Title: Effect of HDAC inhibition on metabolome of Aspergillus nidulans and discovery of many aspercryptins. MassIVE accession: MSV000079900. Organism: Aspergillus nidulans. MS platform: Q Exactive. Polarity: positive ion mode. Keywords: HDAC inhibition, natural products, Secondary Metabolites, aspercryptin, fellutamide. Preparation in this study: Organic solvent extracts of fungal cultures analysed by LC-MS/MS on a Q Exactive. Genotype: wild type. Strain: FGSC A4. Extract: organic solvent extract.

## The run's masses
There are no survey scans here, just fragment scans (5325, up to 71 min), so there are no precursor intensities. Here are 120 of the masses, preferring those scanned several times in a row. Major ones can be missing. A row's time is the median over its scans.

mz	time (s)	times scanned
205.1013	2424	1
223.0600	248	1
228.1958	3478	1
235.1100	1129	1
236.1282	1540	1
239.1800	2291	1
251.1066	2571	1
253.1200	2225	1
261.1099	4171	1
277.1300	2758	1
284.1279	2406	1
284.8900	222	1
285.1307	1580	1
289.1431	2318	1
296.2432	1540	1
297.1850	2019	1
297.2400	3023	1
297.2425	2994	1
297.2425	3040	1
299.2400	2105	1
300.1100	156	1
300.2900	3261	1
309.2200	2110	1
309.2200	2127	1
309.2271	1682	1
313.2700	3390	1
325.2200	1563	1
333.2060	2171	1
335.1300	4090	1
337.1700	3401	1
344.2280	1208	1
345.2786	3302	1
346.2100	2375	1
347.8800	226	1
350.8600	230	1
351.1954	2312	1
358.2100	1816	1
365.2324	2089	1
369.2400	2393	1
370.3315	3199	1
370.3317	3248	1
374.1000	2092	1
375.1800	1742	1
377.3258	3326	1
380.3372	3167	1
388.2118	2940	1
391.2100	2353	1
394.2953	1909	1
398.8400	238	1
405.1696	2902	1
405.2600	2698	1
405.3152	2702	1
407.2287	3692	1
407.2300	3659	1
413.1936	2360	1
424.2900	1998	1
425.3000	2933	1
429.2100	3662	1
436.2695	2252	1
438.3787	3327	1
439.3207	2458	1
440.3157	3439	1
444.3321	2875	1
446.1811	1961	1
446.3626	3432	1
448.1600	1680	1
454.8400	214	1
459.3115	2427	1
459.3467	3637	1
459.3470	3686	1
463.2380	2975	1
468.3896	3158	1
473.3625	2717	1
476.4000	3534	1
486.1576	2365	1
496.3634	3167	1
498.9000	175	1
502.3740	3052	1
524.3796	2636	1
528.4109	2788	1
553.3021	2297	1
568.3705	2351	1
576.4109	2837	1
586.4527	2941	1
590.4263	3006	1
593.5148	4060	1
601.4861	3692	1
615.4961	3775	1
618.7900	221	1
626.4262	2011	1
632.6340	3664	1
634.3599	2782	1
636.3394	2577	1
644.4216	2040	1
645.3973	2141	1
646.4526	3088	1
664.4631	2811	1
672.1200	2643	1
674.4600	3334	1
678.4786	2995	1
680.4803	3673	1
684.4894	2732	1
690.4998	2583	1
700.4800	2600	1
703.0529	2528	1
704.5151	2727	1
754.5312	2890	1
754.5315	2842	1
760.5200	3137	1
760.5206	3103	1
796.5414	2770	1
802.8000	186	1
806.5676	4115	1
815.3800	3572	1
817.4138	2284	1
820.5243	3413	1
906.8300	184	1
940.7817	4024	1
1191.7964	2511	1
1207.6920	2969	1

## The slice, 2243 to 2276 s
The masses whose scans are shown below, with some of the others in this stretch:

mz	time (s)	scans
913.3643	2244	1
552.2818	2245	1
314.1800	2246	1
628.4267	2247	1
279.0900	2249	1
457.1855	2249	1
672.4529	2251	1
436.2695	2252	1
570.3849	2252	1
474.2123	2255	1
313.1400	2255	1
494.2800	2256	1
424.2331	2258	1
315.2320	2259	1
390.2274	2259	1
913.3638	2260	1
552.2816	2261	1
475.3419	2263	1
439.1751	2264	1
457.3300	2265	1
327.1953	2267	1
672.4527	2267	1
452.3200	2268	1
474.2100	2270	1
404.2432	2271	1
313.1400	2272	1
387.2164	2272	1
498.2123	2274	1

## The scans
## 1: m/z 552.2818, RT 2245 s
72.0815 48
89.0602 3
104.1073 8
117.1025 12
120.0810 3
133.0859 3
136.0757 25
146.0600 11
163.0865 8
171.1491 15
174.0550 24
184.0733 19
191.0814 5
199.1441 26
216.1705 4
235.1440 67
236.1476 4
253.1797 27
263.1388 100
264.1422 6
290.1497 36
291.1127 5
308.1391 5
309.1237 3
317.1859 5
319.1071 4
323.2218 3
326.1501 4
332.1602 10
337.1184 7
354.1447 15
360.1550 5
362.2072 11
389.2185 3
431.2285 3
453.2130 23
C29H38N5O6+; most likely C29H37N5O6 as [M+H]+. No structure assigned.
Annotated peaks: m/z 453.2130 C24H29N4O5+ (C5H9NO lost); m/z 362.2072 C19H28N3O4+; m/z 354.1447 C19H20N3O4+; m/z 337.1184 C19H17N2O4+; m/z 332.1602 C17H22N3O4+; m/z 308.1391 C18H18N3O2+; m/z 290.1497 C15H20N3O3+; m/z 253.1797 C15H25O3+; m/z 235.1440 C13H19N2O2+; m/z 199.1441 C10H19N2O2+; m/z 191.0814 C10H11N2O2+; m/z 174.0550 C10H8NO2+; m/z 171.1491 C9H19N2O+; m/z 163.0865 C9H11N2O+; m/z 146.0600 C9H8NO+; m/z 136.0757 C8H10NO+; m/z 117.1025 C5H13N2O+; m/z 104.1073 C5H14NO+; m/z 72.0815 C4H10N+

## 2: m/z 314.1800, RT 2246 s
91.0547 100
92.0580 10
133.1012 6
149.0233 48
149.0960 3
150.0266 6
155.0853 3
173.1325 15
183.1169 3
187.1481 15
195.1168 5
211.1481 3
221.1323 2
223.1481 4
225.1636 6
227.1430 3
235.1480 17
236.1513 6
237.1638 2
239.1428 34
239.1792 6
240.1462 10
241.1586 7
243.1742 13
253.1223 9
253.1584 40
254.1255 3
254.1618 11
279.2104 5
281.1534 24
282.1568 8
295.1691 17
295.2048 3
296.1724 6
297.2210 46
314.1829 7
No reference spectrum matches. Formula: undetermined. Low-mass fragments fit 133.1012 C10H13+, 91.0547 C7H7+. Commonly read as 91.0547 (benzyl or tropylium), though other structures fit.

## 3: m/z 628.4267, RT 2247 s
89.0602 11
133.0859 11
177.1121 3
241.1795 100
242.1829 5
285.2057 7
C30H62NO12+; most likely C30H58O12 as [M+NH4]+. No structure assigned.
Annotated peaks: m/z 241.1795 C14H25O3+; m/z 133.0859 C6H13O3+; m/z 89.0602 C4H9O2+

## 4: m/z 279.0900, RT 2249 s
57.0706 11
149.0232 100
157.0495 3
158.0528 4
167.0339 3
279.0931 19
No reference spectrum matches. Candidate ion formulas, none certain: C11H19O6S+ 0.30. Low-mass fragments fit 57.0706 C4H9+.

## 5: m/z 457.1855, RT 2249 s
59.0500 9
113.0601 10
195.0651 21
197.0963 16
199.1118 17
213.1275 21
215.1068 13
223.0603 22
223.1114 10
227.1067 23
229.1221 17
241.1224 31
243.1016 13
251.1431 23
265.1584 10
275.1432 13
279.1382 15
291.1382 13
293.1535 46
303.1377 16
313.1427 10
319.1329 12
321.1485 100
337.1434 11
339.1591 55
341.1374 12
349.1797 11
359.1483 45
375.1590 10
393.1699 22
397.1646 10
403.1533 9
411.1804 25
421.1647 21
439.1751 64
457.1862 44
Reads as calcium adduct ion (CaC16H35NO11+).

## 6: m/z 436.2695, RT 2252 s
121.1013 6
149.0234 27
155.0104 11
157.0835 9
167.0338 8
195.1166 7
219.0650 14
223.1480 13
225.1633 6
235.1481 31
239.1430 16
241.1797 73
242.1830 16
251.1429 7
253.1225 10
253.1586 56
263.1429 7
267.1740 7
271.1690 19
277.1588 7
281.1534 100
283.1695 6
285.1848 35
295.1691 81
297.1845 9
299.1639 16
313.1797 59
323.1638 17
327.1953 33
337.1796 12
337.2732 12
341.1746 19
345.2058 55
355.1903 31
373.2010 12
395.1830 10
C24H38NO6+; most likely C24H34O6 as [M+NH4]+. No structure assigned. Likely class: Prenol lipids.
Annotated peaks: m/z 373.2010 C22H29O5+; m/z 355.1903 C22H27O4+; m/z 345.2058 C21H29O4+ (C3H9NO2 lost); m/z 341.1746 C21H25O4+; m/z 337.1796 C22H25O3+; m/z 327.1953 C21H27O3+; m/z 285.1848 C19H25O2+; m/z 271.1690 C18H23O2+; m/z 241.1797 C14H25O3+; m/z 239.1430 C17H19O+; m/z 235.1481 C18H19+; m/z 223.1480 C17H19+; m/z 219.0650 C12H11O4+; m/z 195.1166 C15H15+; m/z 167.0338 C8H7O4+; m/z 149.0234 C8H5O3+; m/z 121.1013 C9H13+

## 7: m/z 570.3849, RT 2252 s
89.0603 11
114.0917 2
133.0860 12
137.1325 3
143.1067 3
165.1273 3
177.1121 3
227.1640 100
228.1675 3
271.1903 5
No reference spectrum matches. Candidate ion formulas, none certain: C27H56NO11+ 0.80. The first would be C27H52O11 as [M+NH4]+. Assuming C27H56NO11+: assigned ions: 271.1903 C15H27O4+, 227.1640 C13H23O3+, 133.0860 C6H13O3+, 89.0603 C4H9O2+.

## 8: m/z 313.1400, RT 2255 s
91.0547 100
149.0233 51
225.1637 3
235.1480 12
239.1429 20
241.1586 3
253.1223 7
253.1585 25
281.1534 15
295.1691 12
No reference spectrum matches. Candidate ion formulas, none certain: C14H21N2O6+ 0.13. Low-mass fragments fit 91.0547 C7H7+. Commonly read as 91.0547 (benzyl or tropylium), though other structures fit.

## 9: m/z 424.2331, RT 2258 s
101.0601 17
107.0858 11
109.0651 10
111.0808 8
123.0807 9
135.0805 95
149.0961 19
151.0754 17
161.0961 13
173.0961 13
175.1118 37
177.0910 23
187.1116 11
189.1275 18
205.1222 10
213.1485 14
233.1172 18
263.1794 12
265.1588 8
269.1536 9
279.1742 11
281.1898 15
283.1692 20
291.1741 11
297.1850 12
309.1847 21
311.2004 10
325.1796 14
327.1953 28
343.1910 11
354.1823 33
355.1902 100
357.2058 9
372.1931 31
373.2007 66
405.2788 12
C22H34NO7+; most likely C22H30O7 as [M+NH4]+. No structure assigned.
Annotated peaks: m/z 372.1931 C22H28O5+•; m/z 354.1823 C22H26O4+•; m/z 343.1910 C21H27O4+; m/z 327.1953 C21H27O3+; m/z 325.1796 C21H25O3+; m/z 311.2004 C21H27O2+; m/z 309.1847 C21H25O2+; m/z 297.1850 C20H25O2+; m/z 291.1741 C21H23O+; m/z 283.1692 C19H23O2+; m/z 281.1898 C20H25O+; m/z 279.1742 C20H23O+; m/z 265.1588 C19H21O+; m/z 263.1794 C20H23+; m/z 233.1172 C14H17O3+; m/z 213.1485 C12H21O3+; m/z 205.1222 C13H17O2+; m/z 189.1275 C13H17O+; m/z 187.1116 C13H15O+; m/z 177.0910 C11H13O2+; m/z 175.1118 C12H15O+; m/z 173.0961 C12H13O+; m/z 161.0961 C11H13O+; m/z 151.0754 C9H11O2+; m/z 149.0961 C10H13O+; m/z 135.0805 C9H11O+; m/z 123.0807 C8H11O+; m/z 111.0808 C7H11O+; m/z 109.0651 C7H9O+; m/z 107.0858 C8H11+; m/z 101.0601 C5H9O2+

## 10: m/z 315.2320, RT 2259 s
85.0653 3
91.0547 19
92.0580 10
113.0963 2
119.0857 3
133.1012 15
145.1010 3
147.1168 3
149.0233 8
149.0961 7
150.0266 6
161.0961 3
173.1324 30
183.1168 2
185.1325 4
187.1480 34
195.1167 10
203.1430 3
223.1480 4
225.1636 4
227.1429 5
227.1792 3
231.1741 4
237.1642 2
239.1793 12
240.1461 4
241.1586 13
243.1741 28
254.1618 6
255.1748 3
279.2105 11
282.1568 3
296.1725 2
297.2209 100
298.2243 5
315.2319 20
Composition C21H31O2+; not identified further. Another ion of the same compound would help confirm this.
Annotated peaks: m/z 315.2319 C21H31O2+ (precursor); m/z 279.2105 C21H27+ (2 H2O lost); m/z 243.1741 C17H23O+ (C4H8O lost); m/z 241.1586 C17H21O+ (C4H10O lost); m/z 239.1793 C18H23+ (C3H8O2 lost); m/z 227.1429 C16H19O+ (C5H12O lost); m/z 187.1480 C14H19+; m/z 173.1324 C13H17+; m/z 149.0961 C10H13O+; m/z 133.1012 C10H13+; m/z 91.0547 C7H7+

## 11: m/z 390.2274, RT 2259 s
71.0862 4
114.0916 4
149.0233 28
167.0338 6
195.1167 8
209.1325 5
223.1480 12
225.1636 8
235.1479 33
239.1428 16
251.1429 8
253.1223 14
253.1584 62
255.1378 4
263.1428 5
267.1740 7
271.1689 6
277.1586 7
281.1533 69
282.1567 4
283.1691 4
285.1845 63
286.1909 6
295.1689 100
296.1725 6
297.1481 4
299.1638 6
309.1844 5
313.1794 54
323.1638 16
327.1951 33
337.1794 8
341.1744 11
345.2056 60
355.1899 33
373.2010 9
C22H32NO5+; most likely C22H28O5 as [M+NH4]+. No structure assigned.

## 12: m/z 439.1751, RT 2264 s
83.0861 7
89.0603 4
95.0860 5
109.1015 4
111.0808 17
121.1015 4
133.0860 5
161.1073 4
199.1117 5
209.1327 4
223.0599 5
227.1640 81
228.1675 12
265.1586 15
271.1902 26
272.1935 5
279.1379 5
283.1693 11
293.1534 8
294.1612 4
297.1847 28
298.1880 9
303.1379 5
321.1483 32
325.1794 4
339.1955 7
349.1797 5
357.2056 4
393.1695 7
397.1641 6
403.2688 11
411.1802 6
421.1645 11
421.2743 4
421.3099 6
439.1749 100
Tentative composition C25H27O7+.

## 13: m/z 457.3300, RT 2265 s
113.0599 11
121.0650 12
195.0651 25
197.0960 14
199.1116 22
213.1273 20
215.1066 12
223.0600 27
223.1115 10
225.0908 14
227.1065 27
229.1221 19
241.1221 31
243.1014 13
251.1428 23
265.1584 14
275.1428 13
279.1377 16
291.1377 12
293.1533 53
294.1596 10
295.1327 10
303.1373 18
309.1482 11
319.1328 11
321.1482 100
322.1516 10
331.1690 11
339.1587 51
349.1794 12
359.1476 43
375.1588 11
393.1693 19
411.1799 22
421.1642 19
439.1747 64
Tentative composition C29H45O4+. Another ion of the same compound would help confirm this. Some main peaks are unassigned, so the spectrum may be mixed.

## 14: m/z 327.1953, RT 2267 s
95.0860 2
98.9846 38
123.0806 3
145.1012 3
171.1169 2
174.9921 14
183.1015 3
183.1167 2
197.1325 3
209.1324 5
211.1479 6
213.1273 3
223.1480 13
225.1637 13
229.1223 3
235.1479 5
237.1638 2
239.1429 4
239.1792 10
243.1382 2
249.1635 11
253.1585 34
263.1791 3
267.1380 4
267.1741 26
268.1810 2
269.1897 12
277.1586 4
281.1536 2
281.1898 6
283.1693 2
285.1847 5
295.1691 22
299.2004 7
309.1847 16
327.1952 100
Composition C21H27O3+; not identified further.
Annotated peaks: m/z 327.1952 C21H27O3+ (precursor); m/z 309.1847 C21H25O2+ (H2O lost); m/z 299.2004 C20H27O2+ (CO lost); m/z 295.1691 C20H23O2+ (CH4O lost); m/z 285.1847 C19H25O2+ (C2H2O lost); m/z 283.1693 C19H23O2+ (C2H4O lost); m/z 281.1898 C20H25O+ (CH2O2 lost); m/z 281.1536 C19H21O2+ (C2H6O lost); m/z 277.1586 C20H21O+; m/z 269.1897 C19H25O+ (C2H2O2 lost); m/z 267.1741 C19H23O+ (C2H4O2 lost); m/z 267.1380 C18H19O2+ (C3H8O lost); m/z 253.1585 C18H21O+ (C3H6O2 lost); m/z 249.1635 C19H21+ (C2H6O3 lost); m/z 243.1382 C16H19O2+ (C5H8O lost); m/z 239.1792 C18H23+ (C3H4O3 lost); m/z 239.1429 C17H19O+ (C4H8O2 lost); m/z 237.1638 C18H21+ (C3H6O3 lost); m/z 235.1479 C18H19+ (C3H8O3 lost); m/z 229.1223 C15H17O2+ (C6H10O lost); m/z 225.1637 C17H21+; m/z 223.1480 C17H19+; m/z 213.1273 C15H17O+; m/z 211.1479 C16H19+; m/z 209.1324 C16H17+; m/z 197.1325 C15H17+; m/z 183.1167 C14H15+; m/z 183.1015 C10H15O3+; m/z 171.1169 C13H15+; m/z 145.1012 C11H13+; m/z 123.0806 C8H11O+; m/z 95.0860 C7H11+

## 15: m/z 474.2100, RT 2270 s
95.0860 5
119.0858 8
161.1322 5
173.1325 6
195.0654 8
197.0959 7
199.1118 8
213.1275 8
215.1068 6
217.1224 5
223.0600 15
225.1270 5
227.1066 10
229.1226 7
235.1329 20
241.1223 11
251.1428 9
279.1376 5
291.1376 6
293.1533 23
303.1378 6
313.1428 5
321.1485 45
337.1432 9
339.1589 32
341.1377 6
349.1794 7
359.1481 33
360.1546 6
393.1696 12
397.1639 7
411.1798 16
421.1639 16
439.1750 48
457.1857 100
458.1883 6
C25H32NO8+; most likely C25H28O8 as [M+NH4]+. No structure assigned.
Annotated peaks: m/z 457.1857 C25H29O8+ (NH3 lost); m/z 439.1750 C25H27O7+ (H2O + NH3 lost); m/z 393.1696 C24H25O5+; m/z 339.1589 C21H23O4+; m/z 337.1432 C21H21O4+; m/z 321.1485 C21H21O3+; m/z 293.1533 C20H21O2+; m/z 251.1428 C18H19O+; m/z 241.1223 C16H17O2+; m/z 235.1329 C14H19O3+; m/z 229.1226 C15H17O2+; m/z 227.1066 C15H15O2+; m/z 223.0600 C11H11O5+; m/z 217.1224 C14H17O2+; m/z 215.1068 C14H15O2+; m/z 213.1275 C15H17O+; m/z 199.1118 C14H15O+; m/z 197.0959 C14H13O+; m/z 195.0654 C10H11O4+; m/z 173.1325 C13H17+; m/z 161.1322 C12H17+; m/z 119.0858 C9H11+; m/z 95.0860 C7H11+
Ranked candidates for C25H28O8 [M+NH4]+: Dehydroaustinol, C=C1C2(C=CC(=O)OC2(C)C)CCC2(C)C13OC14C(=O)OC(C)(C(=C)C12C(=O)OC4C)C3O 0.18; Brasilianoid I, C=C1C2(C)OC(=O)C3(O)C(C)OC(=O)C13C1(C)CCC3(C=CC(=O)OC3(C)C)C(C)=C1C2=O 0.06; C=C1C2(C)CC3C4(C)OC(C5OC56C4=CC(=O)OC6(C)C)C3(C)C13C(=O)OC(C)C3(O)C2=O 0.03; not listed 0.73

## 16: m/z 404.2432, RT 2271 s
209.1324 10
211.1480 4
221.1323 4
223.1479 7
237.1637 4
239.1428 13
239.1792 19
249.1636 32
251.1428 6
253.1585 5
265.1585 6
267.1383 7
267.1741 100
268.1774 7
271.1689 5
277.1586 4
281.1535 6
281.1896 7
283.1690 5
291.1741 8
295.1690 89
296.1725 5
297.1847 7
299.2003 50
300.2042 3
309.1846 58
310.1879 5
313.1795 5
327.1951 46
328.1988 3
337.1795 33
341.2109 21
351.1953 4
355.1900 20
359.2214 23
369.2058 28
C23H34NO5+; most likely C23H30O5 as [M+NH4]+. No structure assigned. Likely class: Prenol lipids.
Annotated peaks: m/z 369.2058 C23H29O4+ (H2O + NH3 lost); m/z 359.2214 C22H31O4+ (CH3NO lost); m/z 355.1900 C22H27O4+; m/z 341.2109 C22H29O3+ (CH5NO2 lost); m/z 313.1795 C20H25O3+ (C3H9NO2 lost); m/z 299.2003 C20H27O2+; m/z 297.1847 C20H25O2+; m/z 295.1690 C20H23O2+; m/z 291.1741 C21H23O+; m/z 283.1690 C19H23O2+; m/z 267.1741 C19H23O+; m/z 253.1585 C18H21O+; m/z 239.1792 C18H23+; m/z 239.1428 C17H19O+; m/z 223.1479 C17H19+; m/z 209.1324 C16H17+
Ranked candidates for C23H30O5 [M+NH4]+: C=C1CC23CC1(C)CCC2C12CCC(C(C)=O)C(C)(C(=O)O1)C2C3C(=O)OC 0.18; C=C1CC23CC1CCC2C12CCC(OC(C)=O)C(C)(C(=O)C1)C2C3C(=O)OC 0.03; not listed 0.79

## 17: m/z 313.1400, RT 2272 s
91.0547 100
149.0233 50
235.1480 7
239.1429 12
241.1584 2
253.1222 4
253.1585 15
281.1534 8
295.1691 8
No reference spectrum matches. Candidate ion formulas, none certain: C14H21N2O6+ 0.19. Low-mass fragments fit 91.0547 C7H7+. Commonly read as 91.0547 (benzyl or tropylium), though other structures fit.

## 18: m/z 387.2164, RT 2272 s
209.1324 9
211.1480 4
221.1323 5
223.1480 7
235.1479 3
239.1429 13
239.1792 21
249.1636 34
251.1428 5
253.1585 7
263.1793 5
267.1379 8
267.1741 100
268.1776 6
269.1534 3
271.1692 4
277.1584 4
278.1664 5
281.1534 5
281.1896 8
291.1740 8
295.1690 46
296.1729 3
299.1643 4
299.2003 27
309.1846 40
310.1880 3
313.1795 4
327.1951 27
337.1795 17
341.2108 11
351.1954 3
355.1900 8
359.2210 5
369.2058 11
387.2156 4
Composition C23H31O5+; not identified further.
Annotated peaks: m/z 387.2156 C23H31O5+ (precursor); m/z 369.2058 C23H29O4+ (H2O lost); m/z 341.2108 C22H29O3+ (CH2O2 lost); m/z 299.2003 C20H27O2+ (C3H4O3 lost); m/z 295.1690 C20H23O2+ (C3H8O3 lost); m/z 281.1534 C19H21O2+; m/z 267.1741 C19H23O+; m/z 267.1379 C18H19O2+; m/z 263.1793 C20H23+; m/z 253.1585 C18H21O+; m/z 251.1428 C18H19O+; m/z 249.1636 C19H21+; m/z 239.1792 C18H23+; m/z 239.1429 C17H19O+; m/z 223.1480 C17H19+; m/z 221.1323 C17H17+; m/z 211.1480 C16H19+; m/z 209.1324 C16H17+
Ranked candidates for C23H30O5 [M+H]+: C=C1CC23CC1(C)CCC2C12CCC(C(C)=O)C(C)(C(=O)O1)C2C3C(=O)OC 0.30; C=C1CC23CC1CCC2C12CCC(OC(C)=O)C(C)(C(=O)C1)C2C3C(=O)OC 0.05; not listed 0.65

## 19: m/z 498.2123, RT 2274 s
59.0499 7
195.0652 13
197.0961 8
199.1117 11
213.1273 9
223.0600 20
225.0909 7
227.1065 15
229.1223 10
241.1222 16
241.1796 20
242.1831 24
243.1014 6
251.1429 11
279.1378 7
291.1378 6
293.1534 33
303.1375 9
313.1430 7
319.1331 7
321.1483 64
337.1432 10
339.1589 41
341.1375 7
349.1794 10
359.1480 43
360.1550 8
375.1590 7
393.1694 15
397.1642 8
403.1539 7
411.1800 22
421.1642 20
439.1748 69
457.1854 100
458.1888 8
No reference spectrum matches. Candidate ion formulas, none certain: C27H32NO8+ 0.79. Assuming C27H32NO8+: assigned ions: 457.1854 C25H29O8+, 439.1748 C25H27O7+, 421.1642 C25H25O6+, 411.1800 C24H27O6+, 403.1539 C25H23O5+, 397.1642 C23H25O6+, 393.1694 C24H25O5+, 375.1590 C24H23O4+, 339.1589 C21H23O4+, 337.1432 C21H21O4+, 321.1483 C21H21O3+, 319.1331 C21H19O3+, 293.1534 C20H21O2+, 291.1378 C20H19O2+, 279.1378 C19H19O2+, 251.1429 C18H19O+, 243.1014 C15H15O3+, 241.1796 C14H25O3+, 241.1222 C16H17O2+, 229.1223 C15H17O2+, 227.1065 C15H15O2+, 225.0909 C15H13O2+, 223.0600 C11H11O5+, 213.1273 C15H17O+, 199.1117 C14H15O+, 197.0961 C14H13O+, 195.0652 C10H11O4+, 59.0499 C3H7O+.

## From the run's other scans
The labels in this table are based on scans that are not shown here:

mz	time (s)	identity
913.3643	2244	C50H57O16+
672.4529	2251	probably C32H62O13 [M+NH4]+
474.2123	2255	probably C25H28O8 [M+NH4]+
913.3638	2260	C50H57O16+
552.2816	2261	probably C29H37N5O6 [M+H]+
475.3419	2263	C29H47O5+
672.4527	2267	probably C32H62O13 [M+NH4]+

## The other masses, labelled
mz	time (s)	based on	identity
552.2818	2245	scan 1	probably C29H37N5O6 [M+H]+
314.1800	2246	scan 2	unknown
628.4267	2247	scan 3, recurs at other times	probably C30H58O12 [M+NH4]+ (perhaps background, or a peak's tail)
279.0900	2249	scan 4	unknown
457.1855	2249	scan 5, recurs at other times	probably a calcium adduct ion (perhaps background, or a peak's tail)
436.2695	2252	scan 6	probably C24H34O6 [M+NH4]+
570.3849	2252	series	likely a PEG-type polymer or detergent, in a series 44.026 Da apart in neutral mass
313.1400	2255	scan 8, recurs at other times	unknown (perhaps background, or a peak's tail)
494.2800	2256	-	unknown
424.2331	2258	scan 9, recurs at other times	probably C22H30O7 [M+NH4]+ (perhaps background, or a peak's tail)
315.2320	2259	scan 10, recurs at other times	probably C21H31O2+ (perhaps background, or a peak's tail)
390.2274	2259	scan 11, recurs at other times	probably C22H28O5 [M+NH4]+ (perhaps background, or a peak's tail)
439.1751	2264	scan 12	tentatively C25H27O7+
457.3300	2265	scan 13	tentatively C29H45O4+ (the spectrum may be mixed)
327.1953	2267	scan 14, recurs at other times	C21H27O3+ (perhaps background, or a peak's tail)
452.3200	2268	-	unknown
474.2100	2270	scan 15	probably C25H28O8 [M+NH4]+
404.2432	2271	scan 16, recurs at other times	probably C23H30O5 [M+NH4]+ (perhaps background, or a peak's tail)
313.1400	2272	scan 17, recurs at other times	unknown (perhaps background, or a peak's tail)
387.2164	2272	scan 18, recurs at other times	C23H31O5+ (perhaps background, or a peak's tail)
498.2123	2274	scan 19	unknown